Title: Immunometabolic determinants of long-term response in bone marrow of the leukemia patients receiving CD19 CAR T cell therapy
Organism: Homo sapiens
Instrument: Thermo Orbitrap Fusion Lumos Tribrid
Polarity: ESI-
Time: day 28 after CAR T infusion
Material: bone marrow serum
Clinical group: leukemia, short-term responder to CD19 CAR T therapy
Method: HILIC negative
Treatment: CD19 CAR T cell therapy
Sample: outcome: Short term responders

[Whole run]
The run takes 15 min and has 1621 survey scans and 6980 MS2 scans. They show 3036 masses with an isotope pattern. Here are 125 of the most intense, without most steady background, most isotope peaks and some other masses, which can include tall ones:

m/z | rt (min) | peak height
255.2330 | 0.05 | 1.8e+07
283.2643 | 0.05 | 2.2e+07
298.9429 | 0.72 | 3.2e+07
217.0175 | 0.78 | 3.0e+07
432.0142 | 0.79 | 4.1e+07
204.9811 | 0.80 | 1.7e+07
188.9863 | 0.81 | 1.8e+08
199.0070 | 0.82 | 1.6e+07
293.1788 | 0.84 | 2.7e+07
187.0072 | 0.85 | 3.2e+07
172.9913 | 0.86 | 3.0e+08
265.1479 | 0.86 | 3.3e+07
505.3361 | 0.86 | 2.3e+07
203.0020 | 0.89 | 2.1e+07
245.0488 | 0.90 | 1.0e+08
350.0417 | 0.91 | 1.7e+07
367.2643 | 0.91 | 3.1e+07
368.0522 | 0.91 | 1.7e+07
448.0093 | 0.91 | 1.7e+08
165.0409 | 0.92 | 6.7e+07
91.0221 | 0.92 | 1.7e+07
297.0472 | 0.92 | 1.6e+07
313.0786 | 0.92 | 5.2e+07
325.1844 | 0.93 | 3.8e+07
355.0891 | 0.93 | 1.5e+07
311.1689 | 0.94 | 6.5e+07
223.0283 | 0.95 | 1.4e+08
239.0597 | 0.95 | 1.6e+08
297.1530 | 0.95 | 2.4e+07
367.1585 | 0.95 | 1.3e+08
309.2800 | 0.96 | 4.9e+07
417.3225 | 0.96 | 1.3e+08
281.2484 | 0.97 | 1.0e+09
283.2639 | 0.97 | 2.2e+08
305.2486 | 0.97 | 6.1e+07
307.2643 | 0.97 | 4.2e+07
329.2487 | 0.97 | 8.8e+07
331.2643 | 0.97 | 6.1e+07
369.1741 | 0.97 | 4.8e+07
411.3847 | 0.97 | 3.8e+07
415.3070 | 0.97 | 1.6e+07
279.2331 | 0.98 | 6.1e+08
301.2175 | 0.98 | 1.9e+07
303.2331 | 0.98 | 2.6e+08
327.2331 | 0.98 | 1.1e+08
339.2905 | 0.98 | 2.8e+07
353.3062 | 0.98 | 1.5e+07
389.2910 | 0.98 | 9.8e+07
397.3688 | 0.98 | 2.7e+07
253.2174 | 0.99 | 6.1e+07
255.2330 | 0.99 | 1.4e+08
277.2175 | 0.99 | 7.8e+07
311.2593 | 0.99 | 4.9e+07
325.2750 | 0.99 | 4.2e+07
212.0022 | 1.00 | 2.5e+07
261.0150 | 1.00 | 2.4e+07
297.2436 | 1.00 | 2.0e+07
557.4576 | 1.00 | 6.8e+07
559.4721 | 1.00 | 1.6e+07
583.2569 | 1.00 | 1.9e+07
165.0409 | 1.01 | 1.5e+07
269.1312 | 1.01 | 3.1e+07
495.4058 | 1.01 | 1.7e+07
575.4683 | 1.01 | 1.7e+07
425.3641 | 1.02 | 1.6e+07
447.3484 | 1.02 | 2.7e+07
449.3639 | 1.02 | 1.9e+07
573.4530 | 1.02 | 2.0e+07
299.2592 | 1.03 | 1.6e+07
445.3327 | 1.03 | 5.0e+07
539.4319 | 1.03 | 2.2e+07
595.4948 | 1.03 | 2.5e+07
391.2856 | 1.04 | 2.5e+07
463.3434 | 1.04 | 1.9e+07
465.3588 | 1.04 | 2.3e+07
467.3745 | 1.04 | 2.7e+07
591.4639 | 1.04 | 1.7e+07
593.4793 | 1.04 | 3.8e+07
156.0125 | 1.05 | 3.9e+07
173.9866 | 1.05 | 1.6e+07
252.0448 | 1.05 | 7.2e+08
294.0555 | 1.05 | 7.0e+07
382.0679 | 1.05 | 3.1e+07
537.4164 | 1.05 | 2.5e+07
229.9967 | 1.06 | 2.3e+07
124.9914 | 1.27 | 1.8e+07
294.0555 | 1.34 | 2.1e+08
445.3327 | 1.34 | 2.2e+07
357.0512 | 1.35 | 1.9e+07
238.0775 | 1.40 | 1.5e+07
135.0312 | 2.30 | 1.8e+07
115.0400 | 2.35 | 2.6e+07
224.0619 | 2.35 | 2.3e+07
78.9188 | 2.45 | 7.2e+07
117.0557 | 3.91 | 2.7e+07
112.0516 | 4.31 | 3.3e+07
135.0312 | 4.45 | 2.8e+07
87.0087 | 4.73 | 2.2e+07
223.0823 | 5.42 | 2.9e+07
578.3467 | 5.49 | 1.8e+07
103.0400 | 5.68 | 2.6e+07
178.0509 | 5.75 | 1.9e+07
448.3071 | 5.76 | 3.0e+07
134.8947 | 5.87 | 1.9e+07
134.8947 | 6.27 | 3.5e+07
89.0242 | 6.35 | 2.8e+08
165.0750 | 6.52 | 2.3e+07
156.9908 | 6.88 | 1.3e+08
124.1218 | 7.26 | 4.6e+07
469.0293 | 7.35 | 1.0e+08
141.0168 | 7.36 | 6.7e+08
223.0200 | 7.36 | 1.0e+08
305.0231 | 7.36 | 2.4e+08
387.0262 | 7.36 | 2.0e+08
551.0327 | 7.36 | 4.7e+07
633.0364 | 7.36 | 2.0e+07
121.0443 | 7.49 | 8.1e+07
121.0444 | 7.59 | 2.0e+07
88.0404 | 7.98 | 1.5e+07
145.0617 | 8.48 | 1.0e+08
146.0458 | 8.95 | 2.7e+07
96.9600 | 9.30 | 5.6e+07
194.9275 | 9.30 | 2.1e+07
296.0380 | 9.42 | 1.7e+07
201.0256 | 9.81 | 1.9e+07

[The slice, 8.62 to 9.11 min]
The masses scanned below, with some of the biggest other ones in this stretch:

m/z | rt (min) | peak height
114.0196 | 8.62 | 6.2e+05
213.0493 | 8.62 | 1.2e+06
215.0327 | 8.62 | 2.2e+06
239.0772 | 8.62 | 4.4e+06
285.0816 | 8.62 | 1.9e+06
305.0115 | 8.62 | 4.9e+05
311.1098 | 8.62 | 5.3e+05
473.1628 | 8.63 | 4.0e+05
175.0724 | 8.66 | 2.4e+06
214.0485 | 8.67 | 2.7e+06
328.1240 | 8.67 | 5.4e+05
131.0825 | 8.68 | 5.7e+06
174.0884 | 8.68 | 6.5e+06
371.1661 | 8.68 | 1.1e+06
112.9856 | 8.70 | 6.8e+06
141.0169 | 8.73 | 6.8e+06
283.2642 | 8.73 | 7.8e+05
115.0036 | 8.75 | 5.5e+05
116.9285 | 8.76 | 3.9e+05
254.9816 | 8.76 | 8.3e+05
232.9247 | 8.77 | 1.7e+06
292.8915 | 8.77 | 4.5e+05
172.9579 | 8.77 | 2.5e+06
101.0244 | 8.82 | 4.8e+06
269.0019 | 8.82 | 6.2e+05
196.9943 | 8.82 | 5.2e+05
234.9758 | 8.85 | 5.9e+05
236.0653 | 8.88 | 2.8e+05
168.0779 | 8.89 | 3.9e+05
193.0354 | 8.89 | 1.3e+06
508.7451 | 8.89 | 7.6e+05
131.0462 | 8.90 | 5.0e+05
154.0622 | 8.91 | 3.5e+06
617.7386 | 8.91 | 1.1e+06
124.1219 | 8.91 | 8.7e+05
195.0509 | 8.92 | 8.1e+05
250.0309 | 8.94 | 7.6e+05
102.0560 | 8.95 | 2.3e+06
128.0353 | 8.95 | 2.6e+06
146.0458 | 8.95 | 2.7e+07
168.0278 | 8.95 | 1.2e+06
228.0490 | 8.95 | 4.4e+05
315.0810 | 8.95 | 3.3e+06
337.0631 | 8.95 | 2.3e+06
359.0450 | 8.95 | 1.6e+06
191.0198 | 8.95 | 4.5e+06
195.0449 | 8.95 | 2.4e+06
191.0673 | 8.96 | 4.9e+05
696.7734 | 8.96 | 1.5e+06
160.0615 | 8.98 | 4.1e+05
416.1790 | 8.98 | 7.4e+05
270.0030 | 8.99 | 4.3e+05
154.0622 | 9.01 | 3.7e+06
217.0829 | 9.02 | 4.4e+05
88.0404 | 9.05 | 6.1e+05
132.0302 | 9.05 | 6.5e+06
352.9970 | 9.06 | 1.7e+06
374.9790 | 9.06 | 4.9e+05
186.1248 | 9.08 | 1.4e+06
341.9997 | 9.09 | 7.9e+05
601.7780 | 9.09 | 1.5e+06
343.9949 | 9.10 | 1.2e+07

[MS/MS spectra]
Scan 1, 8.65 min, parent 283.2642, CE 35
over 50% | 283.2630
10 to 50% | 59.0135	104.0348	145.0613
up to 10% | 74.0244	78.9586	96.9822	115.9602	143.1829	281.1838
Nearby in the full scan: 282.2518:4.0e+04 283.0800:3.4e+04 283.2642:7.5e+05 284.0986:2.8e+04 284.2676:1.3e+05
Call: Composition C18H35O2-; not identified further.

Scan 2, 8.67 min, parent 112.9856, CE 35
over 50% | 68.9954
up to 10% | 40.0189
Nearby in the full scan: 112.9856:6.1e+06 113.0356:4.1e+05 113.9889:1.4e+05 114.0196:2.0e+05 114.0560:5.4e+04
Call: [M-H]- of C2HF3O2; a weak lead is Trifluoroacetic acid, O=C(O)C(F)(F)F or something close to it. (p = 0.52).
Possible structures for C2HF3O2 [M-H]- (probability):
  Trifluoroacetic acid, O=C(O)C(F)(F)F: 49%
  something else: 51%
Annotated peaks:
  68.9954: CF3-

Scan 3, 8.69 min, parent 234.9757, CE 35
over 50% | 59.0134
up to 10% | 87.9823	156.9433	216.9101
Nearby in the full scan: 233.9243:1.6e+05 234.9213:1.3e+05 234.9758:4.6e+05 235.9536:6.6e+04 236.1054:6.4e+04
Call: Small ions: 59.0134 C2H3O2-. Ranked ion formulas (unconfirmed): C6H4ClN2O6- 0.21. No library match.

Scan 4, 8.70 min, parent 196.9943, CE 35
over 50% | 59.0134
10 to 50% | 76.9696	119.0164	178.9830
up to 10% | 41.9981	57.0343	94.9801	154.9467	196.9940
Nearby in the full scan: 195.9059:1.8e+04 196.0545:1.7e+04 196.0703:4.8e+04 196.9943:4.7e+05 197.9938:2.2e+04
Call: Neutral losses: H2O to 178.9830. Ranked ion formulas (unconfirmed): C5H9O4S2- 0.65. The first would be C5H10O4S2 as [M-H]-. If C5H9O4S2-: fragments: 178.9830 C5H7O3S2-, 154.9467 C2H3O4S2-, 119.0164 C4H7O2S-, 94.9801 CH3O3S-, 76.9696 CHO2S-, 59.0134 C2H3O2-. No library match.

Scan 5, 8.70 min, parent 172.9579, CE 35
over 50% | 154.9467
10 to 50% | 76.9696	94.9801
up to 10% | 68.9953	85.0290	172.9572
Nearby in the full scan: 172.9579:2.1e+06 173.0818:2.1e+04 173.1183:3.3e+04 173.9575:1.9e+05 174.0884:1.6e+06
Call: Likely inorganic or metal-containing ion. (p = 0.80)

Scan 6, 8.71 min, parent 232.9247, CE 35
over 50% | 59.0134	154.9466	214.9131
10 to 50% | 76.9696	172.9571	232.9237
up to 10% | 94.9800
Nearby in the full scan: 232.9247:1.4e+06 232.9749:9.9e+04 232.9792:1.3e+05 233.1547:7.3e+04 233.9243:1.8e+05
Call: Likely inorganic or metal-containing ion. (p = 0.80)

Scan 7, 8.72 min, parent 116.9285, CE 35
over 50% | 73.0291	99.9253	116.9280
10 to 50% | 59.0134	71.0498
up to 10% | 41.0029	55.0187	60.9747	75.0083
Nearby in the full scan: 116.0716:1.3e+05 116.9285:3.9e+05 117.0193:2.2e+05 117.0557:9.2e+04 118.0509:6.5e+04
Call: Formula: undetermined. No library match.

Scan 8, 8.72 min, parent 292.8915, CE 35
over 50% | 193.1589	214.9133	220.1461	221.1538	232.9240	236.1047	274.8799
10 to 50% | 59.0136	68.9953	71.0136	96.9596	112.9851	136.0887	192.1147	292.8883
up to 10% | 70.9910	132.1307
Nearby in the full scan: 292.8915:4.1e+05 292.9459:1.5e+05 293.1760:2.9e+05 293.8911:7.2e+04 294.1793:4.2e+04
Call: Neutral losses: H2O to 274.8799. Small ions: 71.0136 C3H3O2-, 59.0136 C2H3O2-. Formula: undetermined. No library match. The spectrum may be mixed.

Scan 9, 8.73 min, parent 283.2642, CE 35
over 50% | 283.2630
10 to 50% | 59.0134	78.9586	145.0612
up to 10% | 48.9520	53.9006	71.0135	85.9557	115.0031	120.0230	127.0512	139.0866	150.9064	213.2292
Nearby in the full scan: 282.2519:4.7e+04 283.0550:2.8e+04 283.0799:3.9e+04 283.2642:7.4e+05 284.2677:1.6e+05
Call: Composition C18H35O2-; not identified further.

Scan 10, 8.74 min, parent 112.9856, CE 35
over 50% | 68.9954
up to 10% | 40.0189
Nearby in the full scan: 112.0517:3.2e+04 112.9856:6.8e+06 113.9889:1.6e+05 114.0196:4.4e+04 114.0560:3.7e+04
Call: [M-H]- of C2HF3O2; a weak lead is Trifluoroacetic acid, O=C(O)C(F)(F)F or something close to it. (p = 0.52).
Possible structures for C2HF3O2 [M-H]- (probability):
  Trifluoroacetic acid, O=C(O)C(F)(F)F: 49%
  something else: 51%
Annotated peaks:
  68.9954: CF3-

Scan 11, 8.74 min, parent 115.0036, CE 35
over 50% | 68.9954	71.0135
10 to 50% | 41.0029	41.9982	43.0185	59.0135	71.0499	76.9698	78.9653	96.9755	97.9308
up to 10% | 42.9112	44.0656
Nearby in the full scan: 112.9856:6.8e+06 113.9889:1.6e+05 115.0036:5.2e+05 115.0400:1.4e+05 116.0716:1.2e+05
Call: Composition C4H3O4-; not identified further.

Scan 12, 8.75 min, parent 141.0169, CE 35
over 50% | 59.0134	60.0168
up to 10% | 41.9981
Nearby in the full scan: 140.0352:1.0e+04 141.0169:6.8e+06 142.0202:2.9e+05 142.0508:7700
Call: Best ion formula, uncertain: C4H6NaO4-. This ion alone may not settle the call. Much of the strong signal is not assigned to this ion.

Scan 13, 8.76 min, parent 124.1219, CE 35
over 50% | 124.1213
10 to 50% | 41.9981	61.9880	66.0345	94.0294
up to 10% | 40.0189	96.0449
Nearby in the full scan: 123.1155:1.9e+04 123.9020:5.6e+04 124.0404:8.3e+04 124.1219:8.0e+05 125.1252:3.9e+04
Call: Formula: undetermined. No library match.

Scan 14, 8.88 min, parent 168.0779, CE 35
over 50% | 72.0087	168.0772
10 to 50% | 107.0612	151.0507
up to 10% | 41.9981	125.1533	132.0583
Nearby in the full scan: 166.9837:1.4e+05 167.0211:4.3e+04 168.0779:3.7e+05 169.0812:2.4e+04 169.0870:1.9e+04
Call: [M-H]- of C7H11N3O2; best candidate, uncertain: 1-Methyl-L-histidine, Cn1cnc(CC(N)C(=O)O)c1. (p = 0.55).
Possible structures for C7H11N3O2 [M-H]- (probability):
  1-Methyl-L-histidine, Cn1cnc(CC(N)C(=O)O)c1: 55%
  3-methylhistidine, Cn1cncc1CC(N)C(=O)O: 21%
  2-amino-3-(4-methylimidazol-4-yl)propanoic acid, CC1(CC(N)C(=O)O)C=NC=N1: 5%
  2-amino-3-(1,2-dihydropyrazin-6-yl)propanoic acid, NC(CC1=CN=CCN1)C(=O)O: 3%
  something else: 16%
Annotated peaks:
  41.9981: CNO-
  72.0087: C2H2NO2-
  107.0612: C6H7N2-
  151.0507: C7H7N2O2-
  168.0772: precursor

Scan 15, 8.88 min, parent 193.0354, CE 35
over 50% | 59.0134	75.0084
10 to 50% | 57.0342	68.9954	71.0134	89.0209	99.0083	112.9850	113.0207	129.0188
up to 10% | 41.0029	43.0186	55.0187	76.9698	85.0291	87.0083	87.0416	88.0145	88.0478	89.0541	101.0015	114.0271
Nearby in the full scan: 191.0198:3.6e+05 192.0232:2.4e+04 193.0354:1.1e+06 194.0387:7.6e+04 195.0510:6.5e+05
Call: C6H9O7-; most likely C6H10O7 as [M-H]-. No structure assigned. (p = 0.94).
Annotated peaks:
  57.0342: C3H5O-
  59.0134: C2H3O2-
  71.0134: C3H3O2-
  75.0084: C2H3O3-
  85.0291: C4H5O2-
  87.0083: C3H3O3-
  99.0083: C4H3O3-
  129.0188: C5H5O4-

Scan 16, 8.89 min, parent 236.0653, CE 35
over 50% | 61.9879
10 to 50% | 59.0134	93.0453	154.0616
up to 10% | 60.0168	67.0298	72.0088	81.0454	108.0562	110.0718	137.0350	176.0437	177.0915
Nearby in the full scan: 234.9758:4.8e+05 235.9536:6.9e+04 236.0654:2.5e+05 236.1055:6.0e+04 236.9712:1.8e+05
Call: Comes out with scan 14, and the two masses fit one molecule, C7H11N3O2, as [M-H]- there and [M-H+HCOONa]- here. So this ion is probably C8H11N3NaO4-.
Annotated peaks:
  59.0134: C2H3O2-
  81.0454: C4H5N2-
  93.0453: C5H5N2-
  110.0718: C5H8N3-
  137.0350: C6H5N2O2-
  154.0616: C6H8N3O2-

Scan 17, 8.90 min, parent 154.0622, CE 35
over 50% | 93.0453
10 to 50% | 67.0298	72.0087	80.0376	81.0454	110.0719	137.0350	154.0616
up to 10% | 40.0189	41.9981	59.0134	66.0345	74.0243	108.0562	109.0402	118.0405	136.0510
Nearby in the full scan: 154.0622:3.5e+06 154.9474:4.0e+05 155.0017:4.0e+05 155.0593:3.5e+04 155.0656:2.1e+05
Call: Level 2: histidine | C6H9N3O2 | [M-H]- | NC(Cc1cnc[nH]1)C(=O)O.
Annotated peaks:
  66.0345: C4H4N-
  67.0298: C3H3N2-
  72.0087: C2H2NO2-
  74.0243: C2H4NO2- glycinate
  80.0376: C4H4N2-•
  81.0454: C4H5N2-
  93.0453: C5H5N2-
  108.0562: C5H6N3-
  109.0402: C5H5N2O-
  110.0719: C5H8N3-
  118.0405: C6H4N3-
  136.0510: C6H6N3O-
  137.0350: C6H5N2O2-
  154.0616: precursor

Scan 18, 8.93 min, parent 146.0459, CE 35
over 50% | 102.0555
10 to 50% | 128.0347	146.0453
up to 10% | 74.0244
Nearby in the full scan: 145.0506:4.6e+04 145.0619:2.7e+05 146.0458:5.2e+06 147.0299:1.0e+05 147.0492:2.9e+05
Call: Composition C5H8NO4-; not identified further. (p = 1.00).
Annotated peaks:
  102.0555: C4H8NO2-
  128.0347: C5H6NO3-
  146.0453: precursor

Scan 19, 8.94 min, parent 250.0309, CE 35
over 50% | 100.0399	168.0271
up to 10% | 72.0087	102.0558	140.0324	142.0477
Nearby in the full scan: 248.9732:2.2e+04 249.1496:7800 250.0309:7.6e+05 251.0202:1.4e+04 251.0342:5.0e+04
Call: Likely salt cluster ion: C7H10NO6Na2-. (p = 0.97)

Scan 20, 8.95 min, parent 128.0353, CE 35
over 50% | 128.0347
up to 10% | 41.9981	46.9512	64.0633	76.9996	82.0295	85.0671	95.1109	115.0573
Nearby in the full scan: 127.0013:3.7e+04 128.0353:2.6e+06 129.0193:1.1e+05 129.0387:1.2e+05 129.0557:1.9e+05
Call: Appears at about the same time as scan 18, which has this ion among its fragments, so it may be a piece broken off in the ion source. From this scan alone: Composition C5H6NO3-; not identified further.

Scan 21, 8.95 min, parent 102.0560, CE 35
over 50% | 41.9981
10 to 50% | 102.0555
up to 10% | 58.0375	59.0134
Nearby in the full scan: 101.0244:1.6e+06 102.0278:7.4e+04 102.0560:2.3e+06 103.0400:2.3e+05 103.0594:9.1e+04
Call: Comes out with scan 18, whose fragments include this mass, so it may be a piece broken off in the ion source. Going by this scan only: Composition C4H8NO2-; not identified further. May be an in-source fragment. (p = 0.99).
Annotated peaks:
  41.9981: CNO-
  59.0134: C2H3O2-
  102.0555: precursor

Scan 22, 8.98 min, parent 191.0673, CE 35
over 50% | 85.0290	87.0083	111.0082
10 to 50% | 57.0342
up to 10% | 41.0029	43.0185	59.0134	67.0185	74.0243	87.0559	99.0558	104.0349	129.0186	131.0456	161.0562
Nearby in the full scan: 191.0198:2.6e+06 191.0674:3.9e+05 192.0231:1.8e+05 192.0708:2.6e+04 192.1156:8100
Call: Best ion formula, uncertain: C6H11N2O5-. (p = 0.80) The spectrum may be mixed.
Annotated peaks:
  41.0029: C2HO-
  43.0185: C2H3O-
  57.0342: C3H5O-
  59.0134: C2H3O2-
  67.0185: C4H3O-
  74.0243: C2H4NO2-
  85.0290: C4H5O2-
  87.0083: C3H3O3-
  87.0559: C3H7N2O-
  111.0082: C5H3O3-
  131.0456: C4H7N2O3-

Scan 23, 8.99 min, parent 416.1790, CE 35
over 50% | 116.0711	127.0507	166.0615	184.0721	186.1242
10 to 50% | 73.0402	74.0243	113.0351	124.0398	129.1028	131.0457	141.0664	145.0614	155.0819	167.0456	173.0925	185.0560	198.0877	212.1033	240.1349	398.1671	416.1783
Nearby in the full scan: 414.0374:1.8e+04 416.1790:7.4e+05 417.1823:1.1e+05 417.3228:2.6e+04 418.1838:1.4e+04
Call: C16H26N5O8-; most likely C16H27N5O8 as [M-H]-. No structure assigned. (p = 0.99).
Possible structures for C16H27N5O8 [M-H]- (probability):
  CC(C)C(NC(=O)CNC(=O)CNC(=O)CNC(=O)C(N)CCC(=O)O)C(=O)O (in silico): 14%
  something else: 86%
Annotated peaks:
  73.0402: C2H5N2O-
  74.0243: C2H4NO2-
  113.0351: C4H5N2O2-
  116.0711: C5H10NO2-
  124.0398: C6H6NO2-
  127.0507: C5H7N2O2-
  129.1028: C6H13N2O-
  131.0457: C4H7N2O3-
  141.0664: C6H9N2O2-
  145.0614: C5H9N2O3-
  155.0819: C7H11N2O2-
  166.0615: C7H8N3O2-
  167.0456: C7H7N2O3-
  173.0925: C7H13N2O3-
  184.0721: C7H10N3O3-
  185.0560: C7H9N2O4-
  186.1242: C8H16N3O2-
  198.0877: C8H12N3O3-
  212.1033: C9H14N3O3-
  240.1349: C11H18N3O3-
  398.1671: C16H24N5O7-
  416.1783: precursor

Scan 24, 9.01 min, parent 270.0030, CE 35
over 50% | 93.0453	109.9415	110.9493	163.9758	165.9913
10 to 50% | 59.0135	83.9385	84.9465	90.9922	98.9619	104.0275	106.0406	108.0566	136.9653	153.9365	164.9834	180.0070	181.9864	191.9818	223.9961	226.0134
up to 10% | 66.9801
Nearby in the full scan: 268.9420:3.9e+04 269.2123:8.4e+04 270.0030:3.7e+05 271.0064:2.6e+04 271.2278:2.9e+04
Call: Neutral losses: CH2O2 to 223.9961. Small ions: 106.0406 C5H4N3-, 93.0453 C5H5N2-, 59.0135 C2H3O2-. Formula: undetermined. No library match.

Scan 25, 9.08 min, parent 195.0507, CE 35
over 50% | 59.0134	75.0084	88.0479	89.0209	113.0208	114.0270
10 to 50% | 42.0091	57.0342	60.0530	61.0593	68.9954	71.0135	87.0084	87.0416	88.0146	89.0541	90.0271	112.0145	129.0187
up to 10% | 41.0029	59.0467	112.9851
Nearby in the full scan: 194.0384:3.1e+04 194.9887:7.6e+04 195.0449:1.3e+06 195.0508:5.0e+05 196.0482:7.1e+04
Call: [M-H]- of C6H12O7; a weak lead is Gluconic acid, O=C(O)C(O)C(O)C(O)C(O)CO or something close to it. Much of the strong signal is not assigned to this ion. The spectrum may be mixed.

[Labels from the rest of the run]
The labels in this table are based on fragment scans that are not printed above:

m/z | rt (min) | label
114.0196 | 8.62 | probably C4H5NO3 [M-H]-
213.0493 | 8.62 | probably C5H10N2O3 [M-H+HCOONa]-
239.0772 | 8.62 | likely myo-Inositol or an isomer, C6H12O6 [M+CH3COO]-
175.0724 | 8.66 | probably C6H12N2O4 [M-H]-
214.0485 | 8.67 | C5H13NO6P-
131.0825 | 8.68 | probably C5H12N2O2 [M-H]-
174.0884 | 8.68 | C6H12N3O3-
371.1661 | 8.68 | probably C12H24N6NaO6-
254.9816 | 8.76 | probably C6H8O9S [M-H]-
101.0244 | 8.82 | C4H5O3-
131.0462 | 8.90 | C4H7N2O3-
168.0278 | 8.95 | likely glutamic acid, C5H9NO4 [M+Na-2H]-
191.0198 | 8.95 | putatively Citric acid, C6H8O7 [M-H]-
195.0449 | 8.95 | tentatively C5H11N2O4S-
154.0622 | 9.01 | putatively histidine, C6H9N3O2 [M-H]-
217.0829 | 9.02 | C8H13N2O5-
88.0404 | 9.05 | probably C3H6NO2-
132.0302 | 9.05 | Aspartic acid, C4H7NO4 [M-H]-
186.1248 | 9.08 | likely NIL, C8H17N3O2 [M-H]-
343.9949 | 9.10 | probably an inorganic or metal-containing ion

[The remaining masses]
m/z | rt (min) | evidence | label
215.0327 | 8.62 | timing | probably [M+Cl]- of the molecule that gives 239.0772 (likely myo-Inositol or an isomer)
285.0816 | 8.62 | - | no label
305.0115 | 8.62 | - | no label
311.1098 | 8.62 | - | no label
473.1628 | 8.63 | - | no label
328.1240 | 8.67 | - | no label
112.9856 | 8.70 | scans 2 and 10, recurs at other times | tentatively Trifluoroacetic acid or an isomer, C2HF3O2 [M-H]-, usually a lab contaminant (perhaps background, or a peak's tail)
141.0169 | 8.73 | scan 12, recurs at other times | tentatively C4H6NaO4- (the spectrum may be mixed) (perhaps background, or a peak's tail)
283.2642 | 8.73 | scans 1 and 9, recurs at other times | probably C18H35O2- (perhaps background, or a peak's tail)
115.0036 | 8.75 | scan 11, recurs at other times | probably C4H3O4- (perhaps background, or a peak's tail)
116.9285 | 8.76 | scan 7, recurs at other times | no label (perhaps background, or a peak's tail)
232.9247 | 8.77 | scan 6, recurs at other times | probably an inorganic or metal-containing ion (perhaps background, or a peak's tail)
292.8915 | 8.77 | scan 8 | no label
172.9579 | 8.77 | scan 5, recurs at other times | probably an inorganic or metal-containing ion (perhaps background, or a peak's tail)
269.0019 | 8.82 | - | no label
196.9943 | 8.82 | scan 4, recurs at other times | no label (perhaps background, or a peak's tail)
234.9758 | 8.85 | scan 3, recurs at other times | no label (perhaps background, or a peak's tail)
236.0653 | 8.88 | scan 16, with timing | probably [M-H+CH3COONa]- of the molecule that gives 154.0622 (putatively histidine)
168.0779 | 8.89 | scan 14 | tentatively 1-Methyl-L-histidine, C7H11N3O2 [M-H]-
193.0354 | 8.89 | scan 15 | probably C6H10O7 [M-H]-
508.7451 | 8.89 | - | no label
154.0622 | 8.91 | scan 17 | putatively histidine, C6H9N3O2 [M-H]-
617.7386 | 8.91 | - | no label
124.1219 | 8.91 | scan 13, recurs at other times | no label (perhaps background, or a peak's tail)
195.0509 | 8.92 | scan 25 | tentatively Gluconic acid or an isomer, C6H12O7 [M-H]- (the spectrum may be mixed)
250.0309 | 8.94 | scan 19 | probably a salt cluster ion
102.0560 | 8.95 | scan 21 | C4H8NO2-
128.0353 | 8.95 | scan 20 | probably C5H6NO3-
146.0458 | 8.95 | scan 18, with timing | probably [M-H]- of the molecule that gives 168.0278 (likely glutamic acid)
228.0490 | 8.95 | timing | probably [M-H+CH3COONa]- of the molecule that gives 168.0278 (likely glutamic acid)
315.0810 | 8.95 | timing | probably [2M+Na-2H]- of the molecule that gives 168.0278 (likely glutamic acid)
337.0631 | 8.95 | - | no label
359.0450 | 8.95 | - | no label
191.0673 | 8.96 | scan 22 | tentatively C6H11N2O5- (the spectrum may be mixed)
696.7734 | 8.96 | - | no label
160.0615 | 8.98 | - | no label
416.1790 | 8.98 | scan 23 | probably C16H27N5O8 [M-H]-
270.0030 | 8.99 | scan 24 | no label
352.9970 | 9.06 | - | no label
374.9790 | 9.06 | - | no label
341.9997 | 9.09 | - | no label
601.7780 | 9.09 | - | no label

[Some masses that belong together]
- At 8.62 min, 2 masses probably come from one molecule, likely myo-Inositol or an isomer (C6H12O6): 239.0772 [M+CH3COO]- and 215.0327 [M+Cl]-.
- At 8.91 min, 2 masses probably come from one molecule, putatively histidine (C6H9N3O2): 154.0622 [M-H]- and 236.0653 [M-H+CH3COONa]-.
- At 8.95 min, 4 masses probably come from one molecule, likely glutamic acid (C5H9NO4): 168.0278 [M+Na-2H]-, 146.0458 [M-H]-, 228.0490 [M-H+CH3COONa]- and 315.0810 [2M+Na-2H]-.